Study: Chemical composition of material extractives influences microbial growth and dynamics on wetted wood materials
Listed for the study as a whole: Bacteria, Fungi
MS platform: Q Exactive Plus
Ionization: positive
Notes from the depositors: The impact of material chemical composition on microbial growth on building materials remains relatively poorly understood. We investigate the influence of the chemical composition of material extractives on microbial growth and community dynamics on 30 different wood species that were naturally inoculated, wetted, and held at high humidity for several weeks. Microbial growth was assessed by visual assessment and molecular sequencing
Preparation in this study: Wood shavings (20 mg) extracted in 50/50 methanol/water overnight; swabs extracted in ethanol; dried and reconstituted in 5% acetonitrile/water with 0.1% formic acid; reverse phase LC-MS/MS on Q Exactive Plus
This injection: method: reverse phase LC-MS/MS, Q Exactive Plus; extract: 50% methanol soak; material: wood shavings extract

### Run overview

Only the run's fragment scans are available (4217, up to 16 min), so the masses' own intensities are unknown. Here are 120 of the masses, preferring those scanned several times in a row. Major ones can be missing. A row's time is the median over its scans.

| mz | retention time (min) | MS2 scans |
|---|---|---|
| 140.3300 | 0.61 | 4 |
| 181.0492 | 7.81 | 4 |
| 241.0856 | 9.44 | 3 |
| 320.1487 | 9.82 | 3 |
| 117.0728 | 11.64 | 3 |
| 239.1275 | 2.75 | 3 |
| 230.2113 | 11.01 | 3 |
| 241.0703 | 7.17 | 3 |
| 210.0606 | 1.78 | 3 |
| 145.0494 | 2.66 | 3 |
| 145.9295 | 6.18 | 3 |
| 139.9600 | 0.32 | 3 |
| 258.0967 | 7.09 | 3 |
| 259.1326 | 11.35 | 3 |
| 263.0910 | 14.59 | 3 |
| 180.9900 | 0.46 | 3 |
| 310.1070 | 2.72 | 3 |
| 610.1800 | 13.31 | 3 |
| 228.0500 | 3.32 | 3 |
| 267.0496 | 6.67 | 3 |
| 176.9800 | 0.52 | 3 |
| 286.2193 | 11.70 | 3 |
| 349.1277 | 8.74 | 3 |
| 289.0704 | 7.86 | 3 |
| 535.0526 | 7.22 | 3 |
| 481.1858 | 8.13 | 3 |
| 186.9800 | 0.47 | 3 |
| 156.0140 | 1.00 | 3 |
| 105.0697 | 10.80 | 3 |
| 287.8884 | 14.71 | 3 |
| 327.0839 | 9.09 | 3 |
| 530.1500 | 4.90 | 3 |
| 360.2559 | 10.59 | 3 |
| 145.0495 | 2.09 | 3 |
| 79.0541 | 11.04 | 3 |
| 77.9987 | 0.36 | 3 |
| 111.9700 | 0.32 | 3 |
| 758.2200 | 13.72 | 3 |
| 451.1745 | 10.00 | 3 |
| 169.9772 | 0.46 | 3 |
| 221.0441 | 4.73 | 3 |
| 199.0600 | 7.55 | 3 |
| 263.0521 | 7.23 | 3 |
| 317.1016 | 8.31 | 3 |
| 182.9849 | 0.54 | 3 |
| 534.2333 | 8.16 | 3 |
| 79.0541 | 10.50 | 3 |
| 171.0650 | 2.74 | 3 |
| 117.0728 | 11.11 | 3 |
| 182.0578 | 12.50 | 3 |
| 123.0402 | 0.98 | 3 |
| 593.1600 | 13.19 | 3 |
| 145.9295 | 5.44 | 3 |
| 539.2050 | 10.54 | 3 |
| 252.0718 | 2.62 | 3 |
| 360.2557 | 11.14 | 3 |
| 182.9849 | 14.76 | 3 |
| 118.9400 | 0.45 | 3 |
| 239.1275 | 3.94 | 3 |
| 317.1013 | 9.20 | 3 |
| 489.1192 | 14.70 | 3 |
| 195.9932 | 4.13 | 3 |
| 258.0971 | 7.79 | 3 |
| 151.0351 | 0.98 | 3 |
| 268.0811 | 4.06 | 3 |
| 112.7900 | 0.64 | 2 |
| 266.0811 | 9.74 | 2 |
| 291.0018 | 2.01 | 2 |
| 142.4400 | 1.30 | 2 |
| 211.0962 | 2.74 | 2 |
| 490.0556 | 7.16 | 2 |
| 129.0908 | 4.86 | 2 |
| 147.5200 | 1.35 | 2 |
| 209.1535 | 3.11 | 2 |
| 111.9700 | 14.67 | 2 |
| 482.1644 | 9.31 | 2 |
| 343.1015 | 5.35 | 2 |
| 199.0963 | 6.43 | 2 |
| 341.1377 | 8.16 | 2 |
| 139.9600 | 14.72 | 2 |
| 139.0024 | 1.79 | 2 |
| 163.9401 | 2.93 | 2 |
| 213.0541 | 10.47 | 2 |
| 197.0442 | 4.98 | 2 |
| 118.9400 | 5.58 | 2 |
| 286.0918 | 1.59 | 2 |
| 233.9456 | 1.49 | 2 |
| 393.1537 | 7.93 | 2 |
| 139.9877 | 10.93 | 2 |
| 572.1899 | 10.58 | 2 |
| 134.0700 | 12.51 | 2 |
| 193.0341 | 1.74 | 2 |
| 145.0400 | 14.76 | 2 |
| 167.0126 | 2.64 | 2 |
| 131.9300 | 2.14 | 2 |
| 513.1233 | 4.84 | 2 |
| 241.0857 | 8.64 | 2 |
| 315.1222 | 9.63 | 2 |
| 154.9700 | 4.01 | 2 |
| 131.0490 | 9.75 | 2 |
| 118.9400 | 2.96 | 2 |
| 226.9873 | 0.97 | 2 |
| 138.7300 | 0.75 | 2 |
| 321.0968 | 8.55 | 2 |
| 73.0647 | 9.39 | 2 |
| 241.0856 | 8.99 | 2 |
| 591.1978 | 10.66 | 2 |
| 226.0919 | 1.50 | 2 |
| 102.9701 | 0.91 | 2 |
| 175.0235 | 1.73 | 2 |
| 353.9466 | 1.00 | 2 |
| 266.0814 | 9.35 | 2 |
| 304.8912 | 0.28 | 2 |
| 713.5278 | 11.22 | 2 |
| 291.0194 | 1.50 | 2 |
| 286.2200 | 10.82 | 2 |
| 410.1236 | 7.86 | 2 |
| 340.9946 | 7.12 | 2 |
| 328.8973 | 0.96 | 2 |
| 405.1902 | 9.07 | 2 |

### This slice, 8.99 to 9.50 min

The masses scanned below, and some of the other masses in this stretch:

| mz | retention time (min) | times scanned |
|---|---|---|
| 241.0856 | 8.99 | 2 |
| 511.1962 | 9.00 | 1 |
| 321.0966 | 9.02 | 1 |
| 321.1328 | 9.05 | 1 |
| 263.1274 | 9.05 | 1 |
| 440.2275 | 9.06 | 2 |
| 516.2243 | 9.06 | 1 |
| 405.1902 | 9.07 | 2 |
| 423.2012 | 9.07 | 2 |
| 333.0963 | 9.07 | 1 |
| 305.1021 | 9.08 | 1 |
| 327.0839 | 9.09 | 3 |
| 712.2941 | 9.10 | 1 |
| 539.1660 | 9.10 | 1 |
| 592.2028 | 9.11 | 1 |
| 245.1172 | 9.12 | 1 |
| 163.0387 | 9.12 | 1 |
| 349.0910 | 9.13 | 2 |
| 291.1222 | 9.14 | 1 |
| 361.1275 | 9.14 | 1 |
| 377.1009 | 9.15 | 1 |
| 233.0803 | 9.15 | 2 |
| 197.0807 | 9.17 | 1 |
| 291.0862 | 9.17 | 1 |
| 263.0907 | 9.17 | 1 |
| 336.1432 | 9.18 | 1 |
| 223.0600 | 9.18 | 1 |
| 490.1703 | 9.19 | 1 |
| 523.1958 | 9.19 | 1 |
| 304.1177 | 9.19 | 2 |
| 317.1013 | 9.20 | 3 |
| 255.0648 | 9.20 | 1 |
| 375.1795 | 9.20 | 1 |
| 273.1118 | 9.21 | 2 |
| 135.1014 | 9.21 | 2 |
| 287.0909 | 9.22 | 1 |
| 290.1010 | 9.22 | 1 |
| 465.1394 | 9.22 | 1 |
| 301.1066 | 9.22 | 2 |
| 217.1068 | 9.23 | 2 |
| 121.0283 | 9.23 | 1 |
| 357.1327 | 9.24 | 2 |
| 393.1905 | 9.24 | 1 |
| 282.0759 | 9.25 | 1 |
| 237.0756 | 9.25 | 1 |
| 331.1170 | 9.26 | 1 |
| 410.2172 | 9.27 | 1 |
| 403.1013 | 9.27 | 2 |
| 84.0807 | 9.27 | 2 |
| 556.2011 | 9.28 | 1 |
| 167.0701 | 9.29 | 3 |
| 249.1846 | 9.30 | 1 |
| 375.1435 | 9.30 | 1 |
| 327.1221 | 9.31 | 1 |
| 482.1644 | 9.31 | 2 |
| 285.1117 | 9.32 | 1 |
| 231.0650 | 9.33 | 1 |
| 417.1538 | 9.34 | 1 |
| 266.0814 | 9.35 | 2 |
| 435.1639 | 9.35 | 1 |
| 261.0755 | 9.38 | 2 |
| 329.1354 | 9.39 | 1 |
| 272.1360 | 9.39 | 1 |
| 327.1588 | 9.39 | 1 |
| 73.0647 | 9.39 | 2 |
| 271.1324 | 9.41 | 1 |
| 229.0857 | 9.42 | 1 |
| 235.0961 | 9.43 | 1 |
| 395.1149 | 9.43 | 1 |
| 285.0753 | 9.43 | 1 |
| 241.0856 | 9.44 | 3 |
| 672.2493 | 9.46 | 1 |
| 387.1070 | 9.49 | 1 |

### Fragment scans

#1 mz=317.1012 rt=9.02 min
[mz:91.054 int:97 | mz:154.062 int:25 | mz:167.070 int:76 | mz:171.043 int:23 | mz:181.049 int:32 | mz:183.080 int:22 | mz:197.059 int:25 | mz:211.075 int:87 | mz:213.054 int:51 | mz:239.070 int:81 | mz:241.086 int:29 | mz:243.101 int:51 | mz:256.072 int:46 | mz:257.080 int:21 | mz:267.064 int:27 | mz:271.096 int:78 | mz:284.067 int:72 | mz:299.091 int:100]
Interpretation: Likely formula C17H16O6 ([M+H]+, ion C17H17O6+). Estimated probability 0.94.
Fragment ions: m/z 91.054 C7H7+; m/z 167.070 C9H11O3+; m/z 171.043 C11H7O2+; m/z 181.049 C9H9O4+; m/z 183.080 C13H11O+; m/z 197.059 C13H9O2+; m/z 211.075 C14H11O2+; m/z 213.054 C13H9O3+; m/z 239.070 C15H11O3+; m/z 241.086 C15H13O3+; m/z 243.101 C15H15O3+; m/z 257.080 C15H13O4+; m/z 267.064 C16H11O4+; m/z 271.096 C16H15O4+; m/z 299.091 C17H15O5+

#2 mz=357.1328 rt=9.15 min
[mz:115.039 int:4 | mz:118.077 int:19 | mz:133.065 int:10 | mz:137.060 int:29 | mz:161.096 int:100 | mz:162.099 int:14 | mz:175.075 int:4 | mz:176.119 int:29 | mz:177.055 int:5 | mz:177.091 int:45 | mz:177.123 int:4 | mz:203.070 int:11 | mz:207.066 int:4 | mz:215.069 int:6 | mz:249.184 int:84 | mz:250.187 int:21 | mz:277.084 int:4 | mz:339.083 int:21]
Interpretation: The ion is C20H21O6+. Estimated probability 0.94.
Candidates, with the chance of each: Pluviatilol, COc1cc(C2OCC3C(c4ccc5c(c4)OCO5)OCC23)ccc1O as [M+H]+, p=8%; 6-hydroxypinoresinol, COc1cc(C2OCC3C2COC3(O)c2ccc(O)c(OC)c2)ccc1O as [M+H-H2O]+, p=4%; Balanophonin, COc1cc(C2Oc3c(OC)cc(C=CC=O)cc3C2CO)ccc1O as [M+H]+, p=4%; other, p=84%
Fragment ions: m/z 115.039 C5H7O3+; m/z 133.065 C9H9O+; m/z 137.060 C8H9O2+; m/z 161.096 C11H13O+; m/z 175.075 C11H11O2+; m/z 177.055 C10H9O3+; m/z 177.091 C11H13O2+; m/z 203.070 C12H11O3+; m/z 215.069 C13H11O3+; m/z 277.084 C18H13O3+

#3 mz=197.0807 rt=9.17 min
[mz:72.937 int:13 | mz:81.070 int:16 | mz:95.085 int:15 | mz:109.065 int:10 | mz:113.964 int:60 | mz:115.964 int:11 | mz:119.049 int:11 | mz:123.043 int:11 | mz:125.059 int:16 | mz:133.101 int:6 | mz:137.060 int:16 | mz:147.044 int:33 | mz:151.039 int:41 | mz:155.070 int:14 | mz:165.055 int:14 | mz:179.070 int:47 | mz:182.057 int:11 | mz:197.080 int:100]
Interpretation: Likely formula C10H12O4 ([M+H]+, ion C10H13O4+). Estimated probability 0.71.
Candidates for C10H12O4 [M+H]+, with the chance of each: beta-Hydroxypropiovanillone, COc1cc(C(=O)CCO)ccc1O, p=39%; 2,4'-dihydroxy-3'-methoxypropiophenone, COc1cc(C(=O)C(C)O)ccc1O, p=4%; other, p=57%
Fragment ions: m/z 81.070 C6H9+; m/z 95.085 C7H11+; m/z 109.065 C7H9O+; m/z 119.049 C8H7O+; m/z 123.043 C7H7O2+; m/z 125.059 C7H9O2+; m/z 137.060 C8H9O2+; m/z 147.044 C9H7O2+; m/z 151.039 C8H7O3+; m/z 155.070 C8H11O3+; m/z 165.055 C9H9O3+; m/z 179.070 C10H11O3+; m/z 197.080 C10H13O4+ precursor

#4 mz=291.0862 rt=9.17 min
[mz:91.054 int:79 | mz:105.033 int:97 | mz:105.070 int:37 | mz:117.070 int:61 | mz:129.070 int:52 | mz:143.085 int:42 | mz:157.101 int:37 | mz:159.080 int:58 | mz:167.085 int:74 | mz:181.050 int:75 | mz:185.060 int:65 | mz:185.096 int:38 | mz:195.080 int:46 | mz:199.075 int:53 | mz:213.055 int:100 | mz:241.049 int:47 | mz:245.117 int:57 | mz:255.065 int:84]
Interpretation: Best ion formula, uncertain: C15H15O6+. Estimated probability 0.85.
Candidates for C15H14O6 [M+H]+, with the chance of each: Plumericin, CC=C1C(=O)OC23C=CC4C(C(=O)OC)=COC(OC12)C43, p=22%; other, p=78%
Fragment ions: m/z 91.054 C7H7+; m/z 105.033 C7H5O+; m/z 105.070 C8H9+; m/z 117.070 C9H9+; m/z 129.070 C10H9+; m/z 143.085 C11H11+; m/z 157.101 C12H13+; m/z 159.080 C11H11O+; m/z 167.085 C13H11+; m/z 181.050 C9H9O4+; m/z 185.060 C12H9O2+; m/z 185.096 C13H13O+; m/z 195.080 C14H11O+; m/z 199.075 C13H11O2+; m/z 213.055 C13H9O3+; m/z 241.049 C14H9O4+; m/z 255.065 C15H11O4+

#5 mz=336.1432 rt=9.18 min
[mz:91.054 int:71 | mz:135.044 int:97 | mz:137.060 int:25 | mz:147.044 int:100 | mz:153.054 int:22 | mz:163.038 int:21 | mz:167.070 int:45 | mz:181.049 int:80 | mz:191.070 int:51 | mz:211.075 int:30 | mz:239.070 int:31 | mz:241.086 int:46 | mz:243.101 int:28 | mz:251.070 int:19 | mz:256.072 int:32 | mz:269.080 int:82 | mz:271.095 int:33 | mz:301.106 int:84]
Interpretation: Best ion formula, uncertain: C17H22NO6+. Estimated probability 0.59.
Fragment ions: m/z 91.054 C7H7+; m/z 135.044 C8H7O2+; m/z 137.060 C8H9O2+; m/z 147.044 C9H7O2+; m/z 153.054 C8H9O3+; m/z 163.038 C9H7O3+; m/z 167.070 C9H11O3+; m/z 181.049 C9H9O4+; m/z 191.070 C11H11O3+; m/z 211.075 C14H11O2+; m/z 239.070 C15H11O3+; m/z 241.086 C15H13O3+; m/z 243.101 C15H15O3+; m/z 251.070 C16H11O3+; m/z 269.080 C16H13O4+; m/z 271.095 C16H15O4+; m/z 301.106 C17H17O5+

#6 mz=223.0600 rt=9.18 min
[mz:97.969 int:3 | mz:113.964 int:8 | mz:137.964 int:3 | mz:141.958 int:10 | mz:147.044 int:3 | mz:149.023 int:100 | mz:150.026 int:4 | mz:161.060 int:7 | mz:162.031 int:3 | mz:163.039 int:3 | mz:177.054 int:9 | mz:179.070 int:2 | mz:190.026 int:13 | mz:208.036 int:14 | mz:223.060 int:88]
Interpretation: Likely formula C11H10O5 ([M+H]+, ion C11H11O5+). Estimated probability 0.94.
Candidates for C11H10O5 [M+H]+, with the chance of each: ethyl 2-(1,3-benzodioxol-5-yl)-2-oxoacetate, CCOC(=O)C(=O)c1ccc2c(c1)OCO2, p=5%; 2-(2-oxopropoxycarbonyl)benzoic acid, CC(=O)COC(=O)c1ccccc1C(=O)O, p=4%; 2-(oxiran-2-ylmethoxycarbonyl)benzoic acid, O=C(O)c1ccccc1C(=O)OCC1CO1, p=3%; other, p=88%
Fragment ions: m/z 149.023 C8H5O3+; m/z 161.060 C10H9O2+; m/z 177.054 C10H9O3+; m/z 223.060 C11H11O5+ precursor

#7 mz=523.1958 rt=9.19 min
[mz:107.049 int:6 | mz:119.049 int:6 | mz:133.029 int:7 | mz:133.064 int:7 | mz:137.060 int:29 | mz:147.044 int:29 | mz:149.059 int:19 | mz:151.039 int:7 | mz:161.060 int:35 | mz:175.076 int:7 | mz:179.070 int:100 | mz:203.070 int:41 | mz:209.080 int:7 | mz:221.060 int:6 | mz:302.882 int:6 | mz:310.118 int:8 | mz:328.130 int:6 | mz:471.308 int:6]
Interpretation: Best ion formula, uncertain: C29H31O9+. This scan alone may not settle the call. Estimated probability 0.87.
Fragment ions: m/z 107.049 C7H7O+; m/z 119.049 C8H7O+; m/z 133.029 C8H5O2+; m/z 133.064 C9H9O+; m/z 137.060 C8H9O2+; m/z 147.044 C9H7O2+; m/z 149.059 C9H9O2+; m/z 151.039 C8H7O3+; m/z 161.060 C10H9O2+; m/z 175.076 C11H11O2+; m/z 179.070 C10H11O3+; m/z 203.070 C12H11O3+; m/z 209.080 C11H13O4+; m/z 221.060 C15H9O2+

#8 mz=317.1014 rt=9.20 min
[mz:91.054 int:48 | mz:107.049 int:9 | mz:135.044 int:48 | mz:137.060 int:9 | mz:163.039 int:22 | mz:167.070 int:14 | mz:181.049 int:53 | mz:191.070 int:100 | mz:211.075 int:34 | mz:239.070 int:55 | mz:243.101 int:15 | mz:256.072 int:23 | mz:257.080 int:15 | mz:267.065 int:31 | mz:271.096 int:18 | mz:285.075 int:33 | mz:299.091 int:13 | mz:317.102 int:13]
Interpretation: The ion is C17H17O6+. Estimated probability 1.00.
Fragment ions: m/z 91.054 C7H7+; m/z 107.049 C7H7O+; m/z 135.044 C8H7O2+; m/z 137.060 C8H9O2+; m/z 163.039 C9H7O3+; m/z 167.070 C9H11O3+; m/z 181.049 C9H9O4+; m/z 191.070 C11H11O3+; m/z 211.075 C14H11O2+; m/z 239.070 C15H11O3+; m/z 243.101 C15H15O3+; m/z 257.080 C15H13O4+; m/z 267.065 C16H11O4+; m/z 271.096 C16H15O4+; m/z 285.075 C16H13O5+; m/z 299.091 C17H15O5+; m/z 317.102 C17H17O6+ precursor

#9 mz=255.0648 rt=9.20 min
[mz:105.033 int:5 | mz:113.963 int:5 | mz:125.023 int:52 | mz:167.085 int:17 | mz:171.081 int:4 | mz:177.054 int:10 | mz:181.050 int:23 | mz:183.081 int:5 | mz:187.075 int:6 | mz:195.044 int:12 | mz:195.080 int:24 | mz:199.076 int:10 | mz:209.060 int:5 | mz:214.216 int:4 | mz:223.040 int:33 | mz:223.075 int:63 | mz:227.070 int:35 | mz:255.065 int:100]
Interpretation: Best ion formula, uncertain: C15H11O4+. Estimated probability 0.79.
Fragment ions: m/z 105.033 C7H5O+; m/z 125.023 C6H5O3+; m/z 167.085 C13H11+; m/z 171.081 C12H11O+; m/z 183.081 C13H11O+; m/z 195.044 C13H7O2+; m/z 199.076 C13H11O2+; m/z 209.060 C14H9O2+; m/z 227.070 C14H11O3+; m/z 255.065 C15H11O4+ precursor

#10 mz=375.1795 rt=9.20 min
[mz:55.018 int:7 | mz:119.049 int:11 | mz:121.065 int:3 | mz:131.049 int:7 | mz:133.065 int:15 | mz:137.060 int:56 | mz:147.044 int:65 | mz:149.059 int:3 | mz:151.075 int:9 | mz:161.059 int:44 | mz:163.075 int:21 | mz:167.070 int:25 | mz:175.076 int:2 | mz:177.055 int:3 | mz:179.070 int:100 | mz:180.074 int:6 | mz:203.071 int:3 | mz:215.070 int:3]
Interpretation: The ion is C21H27O6+. Estimated probability 0.99.
Fragment ions: m/z 55.018 C3H3O+; m/z 119.049 C8H7O+; m/z 131.049 C9H7O+; m/z 133.065 C9H9O+; m/z 137.060 C8H9O2+; m/z 147.044 C9H7O2+; m/z 151.075 C9H11O2+; m/z 161.059 C10H9O2+; m/z 163.075 C10H11O2+; m/z 167.070 C9H11O3+; m/z 179.070 C10H11O3+

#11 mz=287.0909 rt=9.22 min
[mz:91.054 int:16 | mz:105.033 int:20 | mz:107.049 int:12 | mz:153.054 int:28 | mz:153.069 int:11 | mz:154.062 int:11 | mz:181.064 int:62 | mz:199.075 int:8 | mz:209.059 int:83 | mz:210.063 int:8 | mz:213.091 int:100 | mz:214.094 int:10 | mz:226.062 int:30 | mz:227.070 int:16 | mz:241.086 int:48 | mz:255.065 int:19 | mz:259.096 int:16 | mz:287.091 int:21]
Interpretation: [M+H]+ of C16H14O5; a weak lead is 7-Hydroxy-6-methoxydihydroflavonol, COc1cc2c(cc1O)OC(c1ccccc1)C(O)C2=O or something close to it. Estimated probability 0.51.
Fragment ions: m/z 91.054 C7H7+; m/z 105.033 C7H5O+; m/z 107.049 C7H7O+; m/z 153.054 C8H9O3+; m/z 153.069 C12H9+; m/z 181.064 C13H9O+; m/z 199.075 C13H11O2+; m/z 209.059 C14H9O2+; m/z 213.091 C14H13O2+; m/z 227.070 C14H11O3+; m/z 241.086 C15H13O3+; m/z 255.065 C15H11O4+; m/z 259.096 C15H15O4+; m/z 287.091 C16H15O5+ precursor

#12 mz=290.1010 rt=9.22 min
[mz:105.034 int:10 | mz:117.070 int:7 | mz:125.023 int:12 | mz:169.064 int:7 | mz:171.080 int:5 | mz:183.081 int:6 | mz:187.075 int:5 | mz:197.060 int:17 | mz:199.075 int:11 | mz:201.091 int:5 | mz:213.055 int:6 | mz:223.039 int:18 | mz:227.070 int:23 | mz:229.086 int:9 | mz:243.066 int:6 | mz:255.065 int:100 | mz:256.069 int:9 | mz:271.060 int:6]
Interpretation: Best ion formula, uncertain: C15H16NO5+. Estimated probability 0.57.
Fragment ions: m/z 105.034 C7H5O+; m/z 117.070 C9H9+; m/z 125.023 C6H5O3+; m/z 169.064 C12H9O+; m/z 171.080 C12H11O+; m/z 183.081 C13H11O+; m/z 187.075 C12H11O2+; m/z 197.060 C13H9O2+; m/z 199.075 C13H11O2+; m/z 201.091 C13H13O2+; m/z 213.055 C13H9O3+; m/z 227.070 C14H11O3+; m/z 229.086 C14H13O3+; m/z 243.066 C14H11O4+; m/z 255.065 C15H11O4+

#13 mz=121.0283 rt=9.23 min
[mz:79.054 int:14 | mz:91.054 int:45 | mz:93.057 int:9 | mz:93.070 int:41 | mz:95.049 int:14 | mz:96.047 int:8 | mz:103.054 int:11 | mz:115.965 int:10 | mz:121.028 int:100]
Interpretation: Best ion formula, uncertain: C7H5O2+. Another ion of the same compound would help confirm this.

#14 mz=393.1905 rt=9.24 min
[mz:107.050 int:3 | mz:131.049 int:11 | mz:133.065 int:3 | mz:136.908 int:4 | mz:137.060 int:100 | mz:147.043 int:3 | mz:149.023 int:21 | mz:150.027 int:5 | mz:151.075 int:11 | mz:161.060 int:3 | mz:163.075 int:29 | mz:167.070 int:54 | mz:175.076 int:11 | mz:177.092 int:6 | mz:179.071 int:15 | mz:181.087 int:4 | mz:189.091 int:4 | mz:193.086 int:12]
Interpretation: Likely formula C21H28O7 ([M+H]+, ion C21H29O7+). Estimated probability 0.97. Class: Dibenzylbutane lignans.
Candidates for C21H28O7 [M+H]+, with the chance of each: COc1cc(CC(CO)C(CO)Cc2cc(OC)c(O)c(OC)c2)ccc1O, p=44%; other, p=56%
Fragment ions: m/z 131.049 C9H7O+; m/z 137.060 C8H9O2+; m/z 149.023 C8H5O3+; m/z 151.075 C9H11O2+; m/z 163.075 C10H11O2+; m/z 167.070 C9H11O3+; m/z 175.076 C11H11O2+; m/z 177.092 C11H13O2+; m/z 179.071 C10H11O3+; m/z 181.087 C10H13O3+; m/z 189.091 C12H13O2+; m/z 193.086 C11H13O3+

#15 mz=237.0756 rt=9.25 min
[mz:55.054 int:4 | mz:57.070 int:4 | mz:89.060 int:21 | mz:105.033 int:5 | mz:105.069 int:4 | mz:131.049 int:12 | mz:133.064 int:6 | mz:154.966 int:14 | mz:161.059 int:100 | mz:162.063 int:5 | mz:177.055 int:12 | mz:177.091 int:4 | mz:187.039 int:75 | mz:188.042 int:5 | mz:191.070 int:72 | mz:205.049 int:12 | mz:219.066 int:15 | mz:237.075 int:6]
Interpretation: Likely formula C12H12O5 ([M+H]+, ion C12H13O5+). Estimated probability 0.96.
Candidates for C12H12O5 [M+H]+, with the chance of each: 3-methoxy-2-methoxycarbonyl-3-phenylprop-2-enoic acid, COC(=O)C(C(=O)O)=C(OC)c1ccccc1, p=6%; COC(=O)c1ccc(O)c2c1CC(C)OC2=O, p=4%; other, p=90%
Fragment ions: m/z 57.070 C4H9+; m/z 89.060 C4H9O2+; m/z 105.033 C7H5O+; m/z 105.069 C8H9+; m/z 131.049 C9H7O+; m/z 133.064 C9H9O+; m/z 161.059 C10H9O2+; m/z 177.055 C10H9O3+; m/z 187.039 C11H7O3+; m/z 191.070 C11H11O3+; m/z 205.049 C11H9O4+; m/z 219.066 C12H11O4+; m/z 237.075 C12H13O5+ precursor

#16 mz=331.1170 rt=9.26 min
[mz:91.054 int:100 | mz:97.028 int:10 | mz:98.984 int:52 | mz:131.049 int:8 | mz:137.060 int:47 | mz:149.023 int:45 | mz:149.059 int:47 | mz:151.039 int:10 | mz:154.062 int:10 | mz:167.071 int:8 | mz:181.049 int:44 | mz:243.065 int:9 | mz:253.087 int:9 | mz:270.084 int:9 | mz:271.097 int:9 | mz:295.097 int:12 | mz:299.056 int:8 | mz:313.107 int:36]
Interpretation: Likely formula C18H18O6 ([M+H]+, ion C18H19O6+). Estimated probability 0.89.
Fragment ions: m/z 91.054 C7H7+; m/z 97.028 C5H5O2+; m/z 131.049 C9H7O+; m/z 137.060 C8H9O2+; m/z 149.023 C8H5O3+; m/z 149.059 C9H9O2+; m/z 151.039 C8H7O3+; m/z 167.071 C9H11O3+; m/z 181.049 C9H9O4+; m/z 243.065 C14H11O4+; m/z 253.087 C16H13O3+; m/z 271.097 C16H15O4+; m/z 295.097 C18H15O4+; m/z 313.107 C18H17O5+

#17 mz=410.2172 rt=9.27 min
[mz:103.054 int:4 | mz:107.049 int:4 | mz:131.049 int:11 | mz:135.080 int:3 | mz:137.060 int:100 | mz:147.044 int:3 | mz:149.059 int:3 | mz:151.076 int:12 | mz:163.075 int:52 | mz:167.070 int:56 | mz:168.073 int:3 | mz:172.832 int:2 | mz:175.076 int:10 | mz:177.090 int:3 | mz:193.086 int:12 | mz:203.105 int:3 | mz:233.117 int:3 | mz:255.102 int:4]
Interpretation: Elutes with scan 14, and the two masses fit one molecule, C21H28O7, as [M+H]+ there and [M+NH4]+ here. So this ion is probably C21H32NO7+.
Candidates for C21H28O7 [M+NH4]+, with the chance of each: COc1cc(CC(CO)C(CO)Cc2cc(OC)c(O)c(OC)c2)ccc1O, p=43%; other, p=57%
Fragment ions: m/z 131.049 C9H7O+; m/z 137.060 C8H9O2+; m/z 151.076 C9H11O2+; m/z 163.075 C10H11O2+; m/z 167.070 C9H11O3+; m/z 175.076 C11H11O2+; m/z 193.086 C11H13O3+

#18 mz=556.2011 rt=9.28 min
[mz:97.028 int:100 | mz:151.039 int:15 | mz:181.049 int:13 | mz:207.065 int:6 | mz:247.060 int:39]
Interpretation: Best ion formula, uncertain: C25H34NO13+. Estimated probability 0.69.
Candidates for C25H30O13 [M+NH4]+, with the chance of each: COc1cc(C(=O)OCC2(O)COC(OC3C(Oc4ccccc4)OC(CO)C(O)C3O)C2O)ccc1O (in silico), p=10%; other, p=90%
Fragment ions: m/z 97.028 C5H5O2+; m/z 151.039 C8H7O3+; m/z 181.049 C9H9O4+; m/z 207.065 C11H11O4+; m/z 247.060 C13H11O5+

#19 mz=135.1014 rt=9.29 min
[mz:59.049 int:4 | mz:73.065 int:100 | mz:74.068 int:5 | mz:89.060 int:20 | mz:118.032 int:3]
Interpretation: [M+H]+ of C6H14O3, probably 2-(2-Ethoxyethoxy)ethanol, CCOCCOCCO. Estimated probability 0.80. Class: Organooxygen compounds.
Candidates for C6H14O3 [M+H]+, with the chance of each: 2-(2-Ethoxyethoxy)ethanol, CCOCCOCCO, p=80%; other, p=20%
Fragment ions: m/z 59.049 C3H7O+; m/z 73.065 C4H9O+ (*CCOCC); m/z 89.060 C4H9O2+

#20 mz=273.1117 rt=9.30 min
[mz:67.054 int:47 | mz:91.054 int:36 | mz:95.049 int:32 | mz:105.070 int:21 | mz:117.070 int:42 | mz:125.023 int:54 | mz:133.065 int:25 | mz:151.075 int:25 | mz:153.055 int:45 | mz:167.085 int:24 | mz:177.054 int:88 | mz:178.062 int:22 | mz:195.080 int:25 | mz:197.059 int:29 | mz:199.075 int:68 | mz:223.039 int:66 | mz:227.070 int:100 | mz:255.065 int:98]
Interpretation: Best ion formula, uncertain: C16H17O4+. Estimated probability 0.85.
Candidates for C16H16O4 [M+H]+, with the chance of each: Eleutherin, COc1cccc2c1C(=O)C1=C(CC(C)OC1C)C2=O, p=13%; 5,7-dimethoxy-8-[(1Z)-3-methylbuta-1,3-dienyl]chromen-2-one, C=C(C)C=Cc1c(OC)cc(OC)c2ccc(=O)oc12, p=4%; other, p=83%
Fragment ions: m/z 67.054 C5H7+; m/z 91.054 C7H7+; m/z 95.049 C6H7O+; m/z 105.070 C8H9+; m/z 117.070 C9H9+; m/z 125.023 C6H5O3+; m/z 133.065 C9H9O+; m/z 151.075 C9H11O2+; m/z 153.055 C8H9O3+; m/z 167.085 C13H11+; m/z 177.054 C10H9O3+; m/z 195.080 C14H11O+; m/z 197.059 C13H9O2+; m/z 199.075 C13H11O2+; m/z 227.070 C14H11O3+

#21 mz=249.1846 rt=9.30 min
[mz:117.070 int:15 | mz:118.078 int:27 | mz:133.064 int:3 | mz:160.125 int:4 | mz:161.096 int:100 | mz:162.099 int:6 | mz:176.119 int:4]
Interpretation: The ion is C16H25O2+. Possibly formed in the source. Estimated probability 0.98.
Fragment ions: m/z 117.070 C9H9+; m/z 161.096 C11H13O+

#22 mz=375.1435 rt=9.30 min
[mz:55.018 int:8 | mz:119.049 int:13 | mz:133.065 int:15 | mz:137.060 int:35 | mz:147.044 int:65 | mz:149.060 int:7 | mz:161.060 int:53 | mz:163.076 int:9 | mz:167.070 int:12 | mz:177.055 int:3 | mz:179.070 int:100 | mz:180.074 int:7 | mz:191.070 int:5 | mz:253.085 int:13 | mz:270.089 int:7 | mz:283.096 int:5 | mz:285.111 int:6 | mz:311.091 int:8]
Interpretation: Likely formula C20H22O7 ([M+H]+, ion C20H23O7+). Estimated probability 0.75.
Candidates for C20H22O7 [M+H]+, with the chance of each: Erythro-Guaiacylglycerol-beta-coniferyl aldehyde ether, COc1cc(C(O)C(CO)Oc2ccc(C=CC=O)cc2OC)ccc1O, p=21%; COc1cc(C(O)C(O)COc2ccc(C=CC=O)cc2OC)ccc1O, p=12%; other, p=67%
Fragment ions: m/z 55.018 C3H3O+; m/z 119.049 C8H7O+; m/z 133.065 C9H9O+; m/z 137.060 C8H9O2+; m/z 147.044 C9H7O2+; m/z 149.060 C9H9O2+; m/z 161.060 C10H9O2+; m/z 163.076 C10H11O2+; m/z 167.070 C9H11O3+; m/z 179.070 C10H11O3+; m/z 191.070 C11H11O3+; m/z 253.085 C16H13O3+; m/z 283.096 C17H15O4+; m/z 285.111 C17H17O4+; m/z 311.091 C18H15O5+

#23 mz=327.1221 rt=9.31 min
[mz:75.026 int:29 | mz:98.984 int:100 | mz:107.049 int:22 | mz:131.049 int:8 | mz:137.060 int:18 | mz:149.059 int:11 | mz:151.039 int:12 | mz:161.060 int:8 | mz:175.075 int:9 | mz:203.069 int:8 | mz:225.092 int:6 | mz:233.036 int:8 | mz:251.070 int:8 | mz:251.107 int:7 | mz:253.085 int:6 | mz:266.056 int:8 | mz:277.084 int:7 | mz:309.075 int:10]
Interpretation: Best ion formula, uncertain: C19H19O5+. This scan alone may not settle the call.

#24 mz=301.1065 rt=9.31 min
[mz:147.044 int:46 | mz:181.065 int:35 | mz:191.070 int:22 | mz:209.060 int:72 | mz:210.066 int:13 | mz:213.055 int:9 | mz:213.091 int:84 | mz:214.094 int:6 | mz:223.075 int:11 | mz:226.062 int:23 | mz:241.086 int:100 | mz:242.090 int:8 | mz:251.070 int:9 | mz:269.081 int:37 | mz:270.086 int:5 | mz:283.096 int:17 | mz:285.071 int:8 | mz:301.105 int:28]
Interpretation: The ion is C17H17O5+. Estimated probability 0.99.
Fragment ions: m/z 147.044 C9H7O2+; m/z 181.065 C13H9O+; m/z 191.070 C11H11O3+; m/z 209.060 C14H9O2+; m/z 213.055 C13H9O3+; m/z 213.091 C14H13O2+; m/z 223.075 C15H11O2+; m/z 241.086 C15H13O3+; m/z 251.070 C16H11O3+; m/z 269.081 C16H13O4+; m/z 283.096 C17H15O4+; m/z 301.105 C17H17O5+ precursor

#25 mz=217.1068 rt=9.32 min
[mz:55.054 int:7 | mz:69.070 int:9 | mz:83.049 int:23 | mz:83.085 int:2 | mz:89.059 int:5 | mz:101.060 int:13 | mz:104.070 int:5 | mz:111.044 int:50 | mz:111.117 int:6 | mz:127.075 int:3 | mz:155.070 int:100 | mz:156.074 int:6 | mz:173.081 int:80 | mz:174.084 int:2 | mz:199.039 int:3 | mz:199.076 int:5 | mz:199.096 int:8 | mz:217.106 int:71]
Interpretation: [M+H]+ of C10H16O5; best candidate, uncertain: Lactone G (AA-DEG), O=C1CCCCC(=O)OCCOCCO1. Estimated probability 0.66.
Candidates, with the chance of each: Lactone G (AA-DEG), O=C1CCCCC(=O)OCCOCCO1 as [M+H]+, p=66%; bis(2-hydroxyethyl) hexanedioate, O=C(CCCCC(=O)OCCO)OCCO as [M+H-H2O]+, p=7%; 6-[2-(2-hydroxyethoxy)ethoxy]-6-oxohexanoic acid, O=C(O)CCCCC(=O)OCCOCCO as [M+H-H2O]+, p=6%; other, p=21%
Fragment ions: m/z 55.054 C4H7+; m/z 69.070 C5H9+; m/z 83.049 C5H7O+; m/z 89.059 C4H9O2+; m/z 101.060 C5H9O2+; m/z 111.044 C6H7O2+; m/z 111.117 C8H15+; m/z 155.070 C8H11O3+; m/z 173.081 C8H13O4+; m/z 199.096 C10H15O4+; m/z 217.106 C10H17O5+ precursor

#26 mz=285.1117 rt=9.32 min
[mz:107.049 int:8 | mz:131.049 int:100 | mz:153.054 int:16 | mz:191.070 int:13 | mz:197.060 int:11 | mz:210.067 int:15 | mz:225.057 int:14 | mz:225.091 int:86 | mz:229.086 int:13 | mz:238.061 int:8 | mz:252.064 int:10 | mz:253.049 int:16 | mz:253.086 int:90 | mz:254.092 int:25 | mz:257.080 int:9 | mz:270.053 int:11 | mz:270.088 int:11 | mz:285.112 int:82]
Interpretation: The ion is C17H17O4+. Estimated probability 1.00.
Fragment ions: m/z 107.049 C7H7O+; m/z 131.049 C9H7O+; m/z 153.054 C8H9O3+; m/z 191.070 C11H11O3+; m/z 197.060 C13H9O2+; m/z 225.057 C14H9O3+; m/z 225.091 C15H13O2+; m/z 229.086 C14H13O3+; m/z 253.086 C16H13O3+; m/z 257.080 C15H13O4+; m/z 285.112 C17H17O4+ precursor

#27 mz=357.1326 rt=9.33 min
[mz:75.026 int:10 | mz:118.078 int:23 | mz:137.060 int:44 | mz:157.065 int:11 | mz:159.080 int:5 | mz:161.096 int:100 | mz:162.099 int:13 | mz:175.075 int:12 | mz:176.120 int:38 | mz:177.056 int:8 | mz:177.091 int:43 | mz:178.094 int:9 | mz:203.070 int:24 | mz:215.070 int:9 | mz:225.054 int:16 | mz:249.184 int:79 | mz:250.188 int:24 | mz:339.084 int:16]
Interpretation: The ion is C20H21O6+. Estimated probability 0.94.
Candidates, with the chance of each: Pluviatilol, COc1cc(C2OCC3C(c4ccc5c(c4)OCO5)OCC23)ccc1O as [M+H]+, p=8%; 6-hydroxypinoresinol, COc1cc(C2OCC3C2COC3(O)c2ccc(O)c(OC)c2)ccc1O as [M+H-H2O]+, p=4%; Balanophonin, COc1cc(C2Oc3c(OC)cc(C=CC=O)cc3C2CO)ccc1O as [M+H]+, p=4%; other, p=84%
Fragment ions: m/z 137.060 C8H9O2+; m/z 157.065 C11H9O+; m/z 159.080 C11H11O+; m/z 161.096 C11H13O+; m/z 175.075 C11H11O2+; m/z 177.056 C10H9O3+; m/z 177.091 C11H13O2+; m/z 203.070 C12H11O3+; m/z 215.070 C13H11O3+; m/z 225.054 C14H9O3+

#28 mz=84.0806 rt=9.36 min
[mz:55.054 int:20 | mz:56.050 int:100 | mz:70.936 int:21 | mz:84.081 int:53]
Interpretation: Likely formula C5H9N ([M+H]+, ion C5H10N+). Estimated probability 0.87.
Candidates for C5H9N [M+H]+, with the chance of each: Pentanenitrile, CCCCC#N, p=30%; 2-methyl-1-azabicyclo[1.1.1]pentane, CC1C2CN1C2, p=14%; 2-Methylbutyronitrile, CCC(C)C#N, p=6%; other, p=50%
Fragment ions: m/z 55.054 C4H7+; m/z 56.050 C3H6N+; m/z 84.081 C5H10N+ precursor

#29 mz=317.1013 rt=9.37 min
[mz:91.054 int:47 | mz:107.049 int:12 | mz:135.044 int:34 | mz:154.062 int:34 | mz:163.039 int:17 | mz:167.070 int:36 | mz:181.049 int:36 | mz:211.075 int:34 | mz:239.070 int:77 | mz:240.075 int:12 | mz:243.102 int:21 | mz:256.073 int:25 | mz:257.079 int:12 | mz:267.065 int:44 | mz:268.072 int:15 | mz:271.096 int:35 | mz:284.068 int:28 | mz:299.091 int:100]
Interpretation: Likely formula C17H16O6 ([M+H]+, ion C17H17O6+). Estimated probability 0.96.
Fragment ions: m/z 91.054 C7H7+; m/z 107.049 C7H7O+; m/z 135.044 C8H7O2+; m/z 163.039 C9H7O3+; m/z 167.070 C9H11O3+; m/z 181.049 C9H9O4+; m/z 211.075 C14H11O2+; m/z 239.070 C15H11O3+; m/z 243.102 C15H15O3+; m/z 267.065 C16H11O4+; m/z 271.096 C16H15O4+; m/z 299.091 C17H15O5+

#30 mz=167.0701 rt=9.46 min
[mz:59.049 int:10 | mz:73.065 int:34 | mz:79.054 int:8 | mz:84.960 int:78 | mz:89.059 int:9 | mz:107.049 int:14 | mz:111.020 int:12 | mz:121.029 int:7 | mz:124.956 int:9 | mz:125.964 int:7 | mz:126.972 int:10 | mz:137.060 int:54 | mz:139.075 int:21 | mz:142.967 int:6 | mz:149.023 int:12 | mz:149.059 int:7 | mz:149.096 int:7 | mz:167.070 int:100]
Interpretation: Likely formula C9H10O3 ([M+H]+, ion C9H11O3+).

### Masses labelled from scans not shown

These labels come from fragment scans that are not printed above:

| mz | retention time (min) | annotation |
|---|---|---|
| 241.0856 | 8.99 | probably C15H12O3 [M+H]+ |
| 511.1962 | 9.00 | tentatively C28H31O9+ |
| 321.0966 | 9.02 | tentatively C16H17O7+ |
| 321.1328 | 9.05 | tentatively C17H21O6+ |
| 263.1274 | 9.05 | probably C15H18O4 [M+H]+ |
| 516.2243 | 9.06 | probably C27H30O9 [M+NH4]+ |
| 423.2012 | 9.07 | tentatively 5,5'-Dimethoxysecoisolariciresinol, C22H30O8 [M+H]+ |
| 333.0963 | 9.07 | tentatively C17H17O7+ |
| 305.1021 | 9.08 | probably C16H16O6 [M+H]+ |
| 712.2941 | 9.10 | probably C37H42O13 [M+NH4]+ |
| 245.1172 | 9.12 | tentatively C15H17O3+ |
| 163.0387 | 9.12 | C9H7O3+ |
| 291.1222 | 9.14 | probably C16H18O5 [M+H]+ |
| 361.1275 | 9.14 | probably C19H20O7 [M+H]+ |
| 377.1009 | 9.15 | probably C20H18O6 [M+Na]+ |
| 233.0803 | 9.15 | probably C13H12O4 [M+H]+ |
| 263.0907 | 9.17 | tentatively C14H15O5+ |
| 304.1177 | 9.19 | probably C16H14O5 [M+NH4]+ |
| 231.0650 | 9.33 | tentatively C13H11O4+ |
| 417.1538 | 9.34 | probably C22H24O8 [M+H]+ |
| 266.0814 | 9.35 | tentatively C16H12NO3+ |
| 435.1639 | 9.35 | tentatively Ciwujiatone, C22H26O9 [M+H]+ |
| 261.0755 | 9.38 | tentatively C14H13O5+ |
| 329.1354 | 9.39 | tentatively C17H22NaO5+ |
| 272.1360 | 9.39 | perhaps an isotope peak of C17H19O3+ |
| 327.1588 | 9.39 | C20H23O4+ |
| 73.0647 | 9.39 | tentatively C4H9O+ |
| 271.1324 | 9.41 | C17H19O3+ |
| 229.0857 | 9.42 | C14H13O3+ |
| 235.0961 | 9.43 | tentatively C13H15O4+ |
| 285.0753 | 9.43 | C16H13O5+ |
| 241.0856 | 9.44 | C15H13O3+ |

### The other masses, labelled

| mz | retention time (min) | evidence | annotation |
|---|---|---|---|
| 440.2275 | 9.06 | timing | probably [M+NH4]+ of the molecule that gives 423.2012 (tentatively 5,5'-Dimethoxysecoisolariciresinol) |
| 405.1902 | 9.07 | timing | probably [M+H-H2O]+ of the molecule that gives 423.2012 (tentatively 5,5'-Dimethoxysecoisolariciresinol) |
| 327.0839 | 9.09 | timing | probably [M+Na]+ of the molecule that gives 305.1021 (C16H16O6) |
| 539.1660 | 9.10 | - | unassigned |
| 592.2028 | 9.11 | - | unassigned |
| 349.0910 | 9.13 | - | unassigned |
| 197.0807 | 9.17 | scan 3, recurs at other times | probably C10H12O4 [M+H]+ (perhaps background, or a peak's tail) |
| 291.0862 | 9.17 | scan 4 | tentatively C15H15O6+ |
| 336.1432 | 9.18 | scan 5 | tentatively C17H22NO6+ |
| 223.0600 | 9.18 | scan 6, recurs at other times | probably C11H10O5 [M+H]+ (perhaps background, or a peak's tail) |
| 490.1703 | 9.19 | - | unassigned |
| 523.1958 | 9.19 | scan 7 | tentatively C29H31O9+ |
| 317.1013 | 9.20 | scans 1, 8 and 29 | probably C17H16O6 [M+H]+ |
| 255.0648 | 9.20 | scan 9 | tentatively C15H11O4+ |
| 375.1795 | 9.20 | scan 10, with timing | probably [M+H-H2O]+ of the molecule that gives 393.1905 (C21H28O7) |
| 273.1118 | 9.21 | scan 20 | tentatively C16H17O4+ |
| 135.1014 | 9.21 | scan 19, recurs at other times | likely 2-(2-Ethoxyethoxy)ethanol, C6H14O3 [M+H]+, usually a lab contaminant (perhaps background, or a peak's tail) |
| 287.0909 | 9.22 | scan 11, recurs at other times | tentatively 7-Hydroxy-6-methoxydihydroflavonol or an isomer, C16H14O5 [M+H]+ (perhaps background, or a peak's tail) |
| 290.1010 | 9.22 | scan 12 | tentatively C15H16NO5+ |
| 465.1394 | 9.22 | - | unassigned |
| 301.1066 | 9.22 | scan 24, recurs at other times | C17H17O5+ (perhaps background, or a peak's tail) |
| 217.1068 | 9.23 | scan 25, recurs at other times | tentatively Lactone G (AA-DEG), C10H16O5 [M+H]+, usually a lab contaminant (perhaps background, or a peak's tail) |
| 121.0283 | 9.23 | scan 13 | tentatively C7H5O2+ |
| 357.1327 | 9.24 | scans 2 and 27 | C20H21O6+ |
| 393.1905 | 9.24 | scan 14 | probably C21H28O7 [M+H]+ |
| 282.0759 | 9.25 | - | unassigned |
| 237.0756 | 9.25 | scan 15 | probably C12H12O5 [M+H]+ |
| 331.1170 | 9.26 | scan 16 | probably C18H18O6 [M+H]+ |
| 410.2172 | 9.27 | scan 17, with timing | probably [M+NH4]+ of the molecule that gives 393.1905 (C21H28O7) |
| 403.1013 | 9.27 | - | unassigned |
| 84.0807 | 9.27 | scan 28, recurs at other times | probably C5H9N [M+H]+ (perhaps background, or a peak's tail) |
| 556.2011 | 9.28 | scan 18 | tentatively C25H34NO13+ |
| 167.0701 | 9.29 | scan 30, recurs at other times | probably C9H10O3 [M+H]+ (perhaps background, or a peak's tail) |
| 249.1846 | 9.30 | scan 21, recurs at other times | C16H25O2+ (perhaps background, or a peak's tail) |
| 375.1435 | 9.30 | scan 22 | probably C20H22O7 [M+H]+ |
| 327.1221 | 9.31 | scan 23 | tentatively C19H19O5+ |
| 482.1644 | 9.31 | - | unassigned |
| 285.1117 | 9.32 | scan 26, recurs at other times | C17H17O4+ (perhaps background, or a peak's tail) |
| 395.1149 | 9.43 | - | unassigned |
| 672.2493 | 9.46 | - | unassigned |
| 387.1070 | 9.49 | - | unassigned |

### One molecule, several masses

- At 9.07 min, 3 masses probably come from one molecule, tentatively 5,5'-Dimethoxysecoisolariciresinol (C22H30O8): 423.2012 [M+H]+, 440.2275 [M+NH4]+ and 405.1902 [M+H-H2O]+.
- At 9.08 min, 2 masses probably come from one molecule, C16H16O6: 305.1021 [M+H]+ and 327.0839 [M+Na]+.
- At 9.24 min, 3 masses probably come from one molecule, C21H28O7: 393.1905 [M+H]+, 410.2172 [M+NH4]+ and 375.1795 [M+H-H2O]+.